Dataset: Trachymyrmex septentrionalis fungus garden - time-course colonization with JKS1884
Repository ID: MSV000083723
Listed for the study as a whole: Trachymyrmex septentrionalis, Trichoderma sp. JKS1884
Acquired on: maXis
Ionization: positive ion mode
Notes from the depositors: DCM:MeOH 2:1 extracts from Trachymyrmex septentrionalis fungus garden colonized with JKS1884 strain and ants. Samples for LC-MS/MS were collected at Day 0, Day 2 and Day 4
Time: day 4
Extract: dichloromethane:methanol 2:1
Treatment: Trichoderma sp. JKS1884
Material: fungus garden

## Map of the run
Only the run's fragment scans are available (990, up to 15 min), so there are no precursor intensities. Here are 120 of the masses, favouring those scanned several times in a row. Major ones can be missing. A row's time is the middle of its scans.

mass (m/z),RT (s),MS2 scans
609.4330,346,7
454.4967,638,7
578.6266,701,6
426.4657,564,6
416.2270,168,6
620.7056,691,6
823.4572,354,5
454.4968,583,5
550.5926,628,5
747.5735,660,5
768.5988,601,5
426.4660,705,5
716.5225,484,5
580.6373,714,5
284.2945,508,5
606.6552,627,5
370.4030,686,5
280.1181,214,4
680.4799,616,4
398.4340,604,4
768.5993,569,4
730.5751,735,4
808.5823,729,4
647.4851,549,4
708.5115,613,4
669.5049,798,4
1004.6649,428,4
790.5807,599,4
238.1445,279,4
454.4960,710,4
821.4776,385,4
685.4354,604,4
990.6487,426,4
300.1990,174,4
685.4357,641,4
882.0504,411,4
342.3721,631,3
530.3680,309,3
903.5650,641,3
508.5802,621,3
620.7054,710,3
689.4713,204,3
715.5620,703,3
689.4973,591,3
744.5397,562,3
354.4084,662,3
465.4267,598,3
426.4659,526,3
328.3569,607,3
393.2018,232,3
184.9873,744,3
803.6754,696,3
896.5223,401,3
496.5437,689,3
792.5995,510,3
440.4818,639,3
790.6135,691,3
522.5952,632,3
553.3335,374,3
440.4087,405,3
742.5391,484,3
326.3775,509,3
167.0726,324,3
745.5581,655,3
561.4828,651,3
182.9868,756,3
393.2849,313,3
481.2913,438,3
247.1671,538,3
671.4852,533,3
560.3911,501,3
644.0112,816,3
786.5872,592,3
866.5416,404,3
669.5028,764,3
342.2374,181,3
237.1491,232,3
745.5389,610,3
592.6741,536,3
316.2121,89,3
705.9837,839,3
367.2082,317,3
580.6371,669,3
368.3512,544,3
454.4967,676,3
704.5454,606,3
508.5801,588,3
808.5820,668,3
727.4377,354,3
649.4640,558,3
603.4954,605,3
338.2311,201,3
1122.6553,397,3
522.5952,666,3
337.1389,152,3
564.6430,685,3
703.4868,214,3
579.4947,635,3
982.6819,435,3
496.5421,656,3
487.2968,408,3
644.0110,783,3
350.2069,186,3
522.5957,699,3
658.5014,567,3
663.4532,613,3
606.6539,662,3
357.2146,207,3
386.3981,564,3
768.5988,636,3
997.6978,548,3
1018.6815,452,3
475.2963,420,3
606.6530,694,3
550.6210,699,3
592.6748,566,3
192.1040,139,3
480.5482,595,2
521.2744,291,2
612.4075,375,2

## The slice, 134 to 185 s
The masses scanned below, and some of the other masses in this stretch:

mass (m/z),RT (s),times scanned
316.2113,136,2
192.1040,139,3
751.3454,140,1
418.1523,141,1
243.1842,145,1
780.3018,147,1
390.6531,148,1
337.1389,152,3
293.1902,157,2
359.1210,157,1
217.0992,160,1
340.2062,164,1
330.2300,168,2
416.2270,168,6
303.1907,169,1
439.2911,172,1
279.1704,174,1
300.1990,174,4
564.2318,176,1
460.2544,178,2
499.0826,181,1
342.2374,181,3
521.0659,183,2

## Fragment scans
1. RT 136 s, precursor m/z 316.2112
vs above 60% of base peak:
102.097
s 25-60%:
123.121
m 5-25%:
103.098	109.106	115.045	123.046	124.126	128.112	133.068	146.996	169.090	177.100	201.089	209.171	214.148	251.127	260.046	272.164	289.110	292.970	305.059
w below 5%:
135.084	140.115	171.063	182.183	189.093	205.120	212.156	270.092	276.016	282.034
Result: Composition C16H30NO5+; not identified further. This scan alone may not settle the call. Some main peaks are unassigned, so the spectrum may be mixed.

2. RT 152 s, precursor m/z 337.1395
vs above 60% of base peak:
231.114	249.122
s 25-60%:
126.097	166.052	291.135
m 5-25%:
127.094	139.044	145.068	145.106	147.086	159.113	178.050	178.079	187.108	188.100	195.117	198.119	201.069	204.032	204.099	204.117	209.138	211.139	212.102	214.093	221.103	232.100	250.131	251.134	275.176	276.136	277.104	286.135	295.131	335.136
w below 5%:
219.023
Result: Ion C16H21N2O6+, likely [M+H]+ of C16H20N2O6; structure open. Confidence 0.81. Class: Carboxylic acids and derivatives.
Assigned peaks:
- m/z 159.113 C7H15N2O2+
- m/z 166.052 C11H6N2+•
- m/z 178.050 C9H8NO3+
- m/z 187.108 C8H15N2O3+
- m/z 195.117 C15H15+
- m/z 221.103 C9H17O6+
- m/z 231.114 C13H15N2O2+
- m/z 291.135 C15H19N2O4+ loss of CH2O2
- m/z 295.131 C14H19N2O5+ loss of C2H2O

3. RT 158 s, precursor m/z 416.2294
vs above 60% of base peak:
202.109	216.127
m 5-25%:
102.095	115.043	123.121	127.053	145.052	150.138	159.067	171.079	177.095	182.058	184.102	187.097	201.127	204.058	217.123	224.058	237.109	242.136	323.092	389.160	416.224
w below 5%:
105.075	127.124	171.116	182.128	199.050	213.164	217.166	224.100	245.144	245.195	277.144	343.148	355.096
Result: Best ion formula, uncertain: C20H34NO8+. This scan alone may not settle the call.

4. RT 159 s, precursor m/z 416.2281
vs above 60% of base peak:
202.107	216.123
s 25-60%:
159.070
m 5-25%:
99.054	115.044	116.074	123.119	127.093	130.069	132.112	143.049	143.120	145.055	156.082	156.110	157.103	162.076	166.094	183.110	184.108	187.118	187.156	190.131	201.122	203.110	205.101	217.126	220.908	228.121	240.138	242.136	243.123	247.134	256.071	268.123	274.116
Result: Ion C20H34NO8+, likely [M+H]+ of C20H33NO8; structure open. This scan alone may not settle the call. Confidence 0.85.
Ranked candidates for C20H33NO8 [M+H]+:
- COC(=O)CCC(=O)OCCN1C(C)(C)CC(OC(=O)CCC(=O)O)CC1(C)C (in silico), p=14%
- not listed, p=86%
Assigned peaks:
- m/z 123.119 C9H15+
- m/z 143.049 C10H7O+
- m/z 156.082 C11H10N+
- m/z 157.103 C12H13+
- m/z 202.107 C9H16NO4+
- m/z 216.123 C10H18NO4+
- m/z 243.123 C12H19O5+

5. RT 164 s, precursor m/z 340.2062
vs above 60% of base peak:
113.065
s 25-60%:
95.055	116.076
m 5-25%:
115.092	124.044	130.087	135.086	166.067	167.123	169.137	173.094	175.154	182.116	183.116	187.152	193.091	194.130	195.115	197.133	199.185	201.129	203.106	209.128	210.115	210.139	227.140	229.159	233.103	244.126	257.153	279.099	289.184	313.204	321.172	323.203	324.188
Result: Fragments with one fitting formula: 130.087 C6H12NO2+.

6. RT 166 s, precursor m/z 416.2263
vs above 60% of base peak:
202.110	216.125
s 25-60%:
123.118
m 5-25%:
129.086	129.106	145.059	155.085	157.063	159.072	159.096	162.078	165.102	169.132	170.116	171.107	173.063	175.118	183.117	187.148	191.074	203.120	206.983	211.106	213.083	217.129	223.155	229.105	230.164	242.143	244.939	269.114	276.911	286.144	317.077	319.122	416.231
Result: Ion C20H34NO8+, likely [M+H]+ of C20H33NO8; structure open. This scan alone may not settle the call. Confidence 0.91.
Ranked candidates for C20H33NO8 [M+H]+:
- COC(=O)CCC(=O)OCCN1C(C)(C)CC(OC(=O)CCC(=O)O)CC1(C)C (in silico), p=16%
- not listed, p=84%
Assigned peaks:
- m/z 123.118 C9H15+
- m/z 162.078 C6H12NO4+
- m/z 183.117 C14H15+
- m/z 187.148 C14H19+
- m/z 216.125 C10H18NO4+
- m/z 223.155 C10H23O5+
- m/z 286.144 C17H20NO3+
- m/z 416.231 C20H34NO8+ precursor

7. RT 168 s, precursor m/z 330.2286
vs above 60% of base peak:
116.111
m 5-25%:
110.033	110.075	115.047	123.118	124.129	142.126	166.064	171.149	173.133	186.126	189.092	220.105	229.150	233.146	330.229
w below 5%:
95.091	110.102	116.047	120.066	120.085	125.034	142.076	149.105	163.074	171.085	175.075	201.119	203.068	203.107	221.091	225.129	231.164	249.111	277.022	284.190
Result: Composition C17H32NO5+; not identified further. This scan alone may not settle the call. Some main peaks are unassigned, so the spectrum may be mixed.

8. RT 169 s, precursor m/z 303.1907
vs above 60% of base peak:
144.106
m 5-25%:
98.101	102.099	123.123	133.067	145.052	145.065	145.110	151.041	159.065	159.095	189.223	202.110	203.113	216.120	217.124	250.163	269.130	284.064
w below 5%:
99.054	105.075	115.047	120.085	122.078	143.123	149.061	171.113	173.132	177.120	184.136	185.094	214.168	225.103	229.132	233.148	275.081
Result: Best ion formula, uncertain: C14H27N2O5+. This scan alone may not settle the call. Some main peaks are unassigned, so the spectrum may be mixed.

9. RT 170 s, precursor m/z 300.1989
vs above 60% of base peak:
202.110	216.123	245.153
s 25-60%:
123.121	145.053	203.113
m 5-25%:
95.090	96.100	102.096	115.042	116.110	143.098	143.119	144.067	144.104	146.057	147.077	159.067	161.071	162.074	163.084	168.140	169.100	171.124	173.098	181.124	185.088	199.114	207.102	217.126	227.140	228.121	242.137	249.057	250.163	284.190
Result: Fragments with one fitting formula: 168.140 C10H18NO+.

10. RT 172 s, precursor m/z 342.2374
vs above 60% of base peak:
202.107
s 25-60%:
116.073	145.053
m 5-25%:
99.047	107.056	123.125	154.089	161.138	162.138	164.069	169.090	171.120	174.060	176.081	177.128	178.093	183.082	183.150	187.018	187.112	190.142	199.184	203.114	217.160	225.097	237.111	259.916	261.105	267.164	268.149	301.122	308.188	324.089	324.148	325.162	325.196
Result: [M+H]+ of C17H31N3O4; a weak lead is Ile-Ile-Pro, CCC(C)C(N)C(=O)NC(C(=O)N1CCCC1C(=O)O)C(C)CC or something close to it. This scan alone may not settle the call. Confidence 0.50.
Ranked candidates for C17H31N3O4 [M+H]+:
- Ile-Ile-Pro, CCC(C)C(N)C(=O)NC(C(=O)N1CCCC1C(=O)O)C(C)CC, p=13%
- Ile-Leu-Pro, CCC(C)C(N)C(=O)NC(CC(C)C)C(=O)N1CCCC1C(=O)O, p=5%
- Leu-Leu-Pro, CC(C)CC(N)C(=O)NC(CC(C)C)C(=O)N1CCCC1C(=O)O, p=4%
- Leu-Ile-Pro, CCC(C)C(NC(=O)C(N)CC(C)C)C(=O)N1CCCC1C(=O)O, p=3%
- not listed, p=75%
Assigned peaks:
- m/z 145.053 C9H7NO+•
- m/z 177.128 C12H17O+
- m/z 183.082 C13H11O+
- m/z 183.150 C10H19N2O+
- m/z 187.112 C13H15O+
- m/z 202.107 C9H16NO4+
- m/z 217.160 C15H21O+

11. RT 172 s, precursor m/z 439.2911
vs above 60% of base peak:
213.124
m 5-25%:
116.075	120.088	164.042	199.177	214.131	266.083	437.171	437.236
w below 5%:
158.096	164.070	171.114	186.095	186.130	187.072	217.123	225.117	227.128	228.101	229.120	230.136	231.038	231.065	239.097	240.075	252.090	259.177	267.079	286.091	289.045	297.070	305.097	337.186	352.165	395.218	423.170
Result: Best ion formula, uncertain: C22H39N4O5+. Confidence 0.65.
Ranked candidates for C22H38N4O5 [M+H]+:
- CCC(C)C(N)C(=O)NC(CC(C)C)C(=O)N1CCCC1C(=O)N1CCCC1C(=O)O, p=21%
- CCC(C)C(N)C(=O)NC(C(=O)N1CCCC1C(=O)N1CCCC1C(=O)O)C(C)CC (in silico), p=3%
- CCC(C)C(NC(=O)C(N)CC(C)C)C(=O)N1CCCC1C(=O)N1CCCC1C(=O)O (in silico), p=3%
- not listed, p=73%
Assigned peaks:
- m/z 171.114 C8H15N2O2+
- m/z 213.124 C10H17N2O3+
- m/z 227.128 C12H19O4+
- m/z 229.120 C10H17N2O4+

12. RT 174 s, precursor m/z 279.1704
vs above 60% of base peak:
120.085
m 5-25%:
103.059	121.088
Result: Composition C15H23N2O3+; not identified further. This scan alone may not settle the call. Some main peaks are unassigned, so the spectrum may be mixed.

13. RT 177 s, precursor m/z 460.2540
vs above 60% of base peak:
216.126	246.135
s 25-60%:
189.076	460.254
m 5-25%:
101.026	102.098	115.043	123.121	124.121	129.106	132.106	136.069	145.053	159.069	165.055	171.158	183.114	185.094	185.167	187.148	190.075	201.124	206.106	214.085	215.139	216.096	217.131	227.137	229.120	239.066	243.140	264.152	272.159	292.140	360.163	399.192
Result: Ion C22H38NO9+, likely [M+H]+ of C22H37NO9; structure open. This scan alone may not settle the call. Confidence 0.78.
Ranked candidates for C22H37NO9 [M+H]+:
- COC(=O)CCC(=O)OC1CC(C)(C)N(CCOC(=O)CCC(=O)OCCO)C(C)(C)C1 (in silico), p=15%
- not listed, p=85%
Assigned peaks:
- m/z 115.043 C8H5N+•
- m/z 145.053 C9H7NO+•
- m/z 159.069 C10H9NO+•
- m/z 165.055 C9H9O3+
- m/z 187.148 C14H19+
- m/z 189.076 C8H13O5+
- m/z 214.085 C10H14O5+•
- m/z 216.126 C10H18NO4+
- m/z 243.140 C16H19O2+
- m/z 246.135 C11H20NO5+
- m/z 292.140 C12H22NO7+
- m/z 460.254 C22H38NO9+ precursor

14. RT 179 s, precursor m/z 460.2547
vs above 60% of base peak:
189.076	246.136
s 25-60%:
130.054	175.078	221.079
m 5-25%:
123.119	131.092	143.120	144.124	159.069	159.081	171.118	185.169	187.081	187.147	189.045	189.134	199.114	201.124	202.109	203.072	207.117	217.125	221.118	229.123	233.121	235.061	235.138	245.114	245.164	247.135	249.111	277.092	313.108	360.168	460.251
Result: Ion C22H38NO9+, likely [M+H]+ of C22H37NO9; structure open. This scan alone may not settle the call. Confidence 0.72.
Ranked candidates for C22H37NO9 [M+H]+:
- COC(=O)CCC(=O)OC1CC(C)(C)N(CCOC(=O)CCC(=O)OCCO)C(C)(C)C1 (in silico), p=15%
- not listed, p=85%
Assigned peaks:
- m/z 159.069 C10H9NO+•
- m/z 159.081 C11H11O+
- m/z 171.118 C13H15+
- m/z 189.076 C8H13O5+
- m/z 199.114 C14H15O+
- m/z 202.109 C9H16NO4+
- m/z 203.072 C12H11O3+
- m/z 207.117 C16H15+
- m/z 217.125 C14H17O2+
- m/z 221.118 C13H17O3+
- m/z 229.123 C15H17O2+
- m/z 235.061 C12H11O5+
- m/z 246.136 C11H20NO5+
- m/z 247.135 C15H19O3+
- m/z 277.092 C11H17O8+
- m/z 360.168 C16H26NO8+

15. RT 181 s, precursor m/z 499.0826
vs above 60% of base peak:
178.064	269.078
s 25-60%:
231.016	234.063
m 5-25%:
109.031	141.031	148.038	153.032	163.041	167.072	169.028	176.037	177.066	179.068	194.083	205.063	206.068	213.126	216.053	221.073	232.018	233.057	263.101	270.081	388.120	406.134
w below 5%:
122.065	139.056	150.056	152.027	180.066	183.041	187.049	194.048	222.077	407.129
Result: Probably not a sample metabolite as such: calcium adduct ion, CaC16H24N2O12Na+. Confidence 0.50.

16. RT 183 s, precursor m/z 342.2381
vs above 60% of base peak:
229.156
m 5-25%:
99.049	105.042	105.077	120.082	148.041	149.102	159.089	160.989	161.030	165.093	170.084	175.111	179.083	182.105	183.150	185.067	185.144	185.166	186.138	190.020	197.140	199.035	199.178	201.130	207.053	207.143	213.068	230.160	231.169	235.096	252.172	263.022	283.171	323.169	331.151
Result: Ion C17H32N3O4+, likely [M+H]+ of C17H31N3O4; structure open. Confidence 0.88.
Assigned peaks:
- m/z 120.082 C8H10N+
- m/z 148.041 C8H6NO2+
- m/z 179.083 C9H11N2O2+
- m/z 183.150 C10H19N2O+
- m/z 185.166 C10H21N2O+
- m/z 229.156 C11H21N2O3+
- m/z 252.172 C13H22N3O2+ loss of C4H10O2

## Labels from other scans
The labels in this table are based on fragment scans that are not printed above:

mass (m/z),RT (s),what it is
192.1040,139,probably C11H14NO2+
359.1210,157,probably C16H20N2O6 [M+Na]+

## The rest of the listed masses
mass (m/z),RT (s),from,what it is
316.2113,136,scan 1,probably C16H30NO5+ (the spectrum may be mixed)
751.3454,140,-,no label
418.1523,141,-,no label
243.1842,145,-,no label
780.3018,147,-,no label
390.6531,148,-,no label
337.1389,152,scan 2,probably C16H20N2O6 [M+H]+
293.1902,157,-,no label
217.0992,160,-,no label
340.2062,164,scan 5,no label
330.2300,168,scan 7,probably C17H32NO5+ (the spectrum may be mixed)
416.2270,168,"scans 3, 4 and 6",probably C20H33NO8 [M+H]+
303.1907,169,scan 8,tentatively C14H27N2O5+ (the spectrum may be mixed)
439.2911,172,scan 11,tentatively C22H39N4O5+
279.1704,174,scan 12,probably C15H23N2O3+ (the spectrum may be mixed)
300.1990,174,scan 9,no label
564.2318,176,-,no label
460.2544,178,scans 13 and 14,probably C22H37NO9 [M+H]+
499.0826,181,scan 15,probably a calcium adduct ion
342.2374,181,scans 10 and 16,"tentatively Ile-Ile-Pro or an isomer, C17H31N3O4 [M+H]+"
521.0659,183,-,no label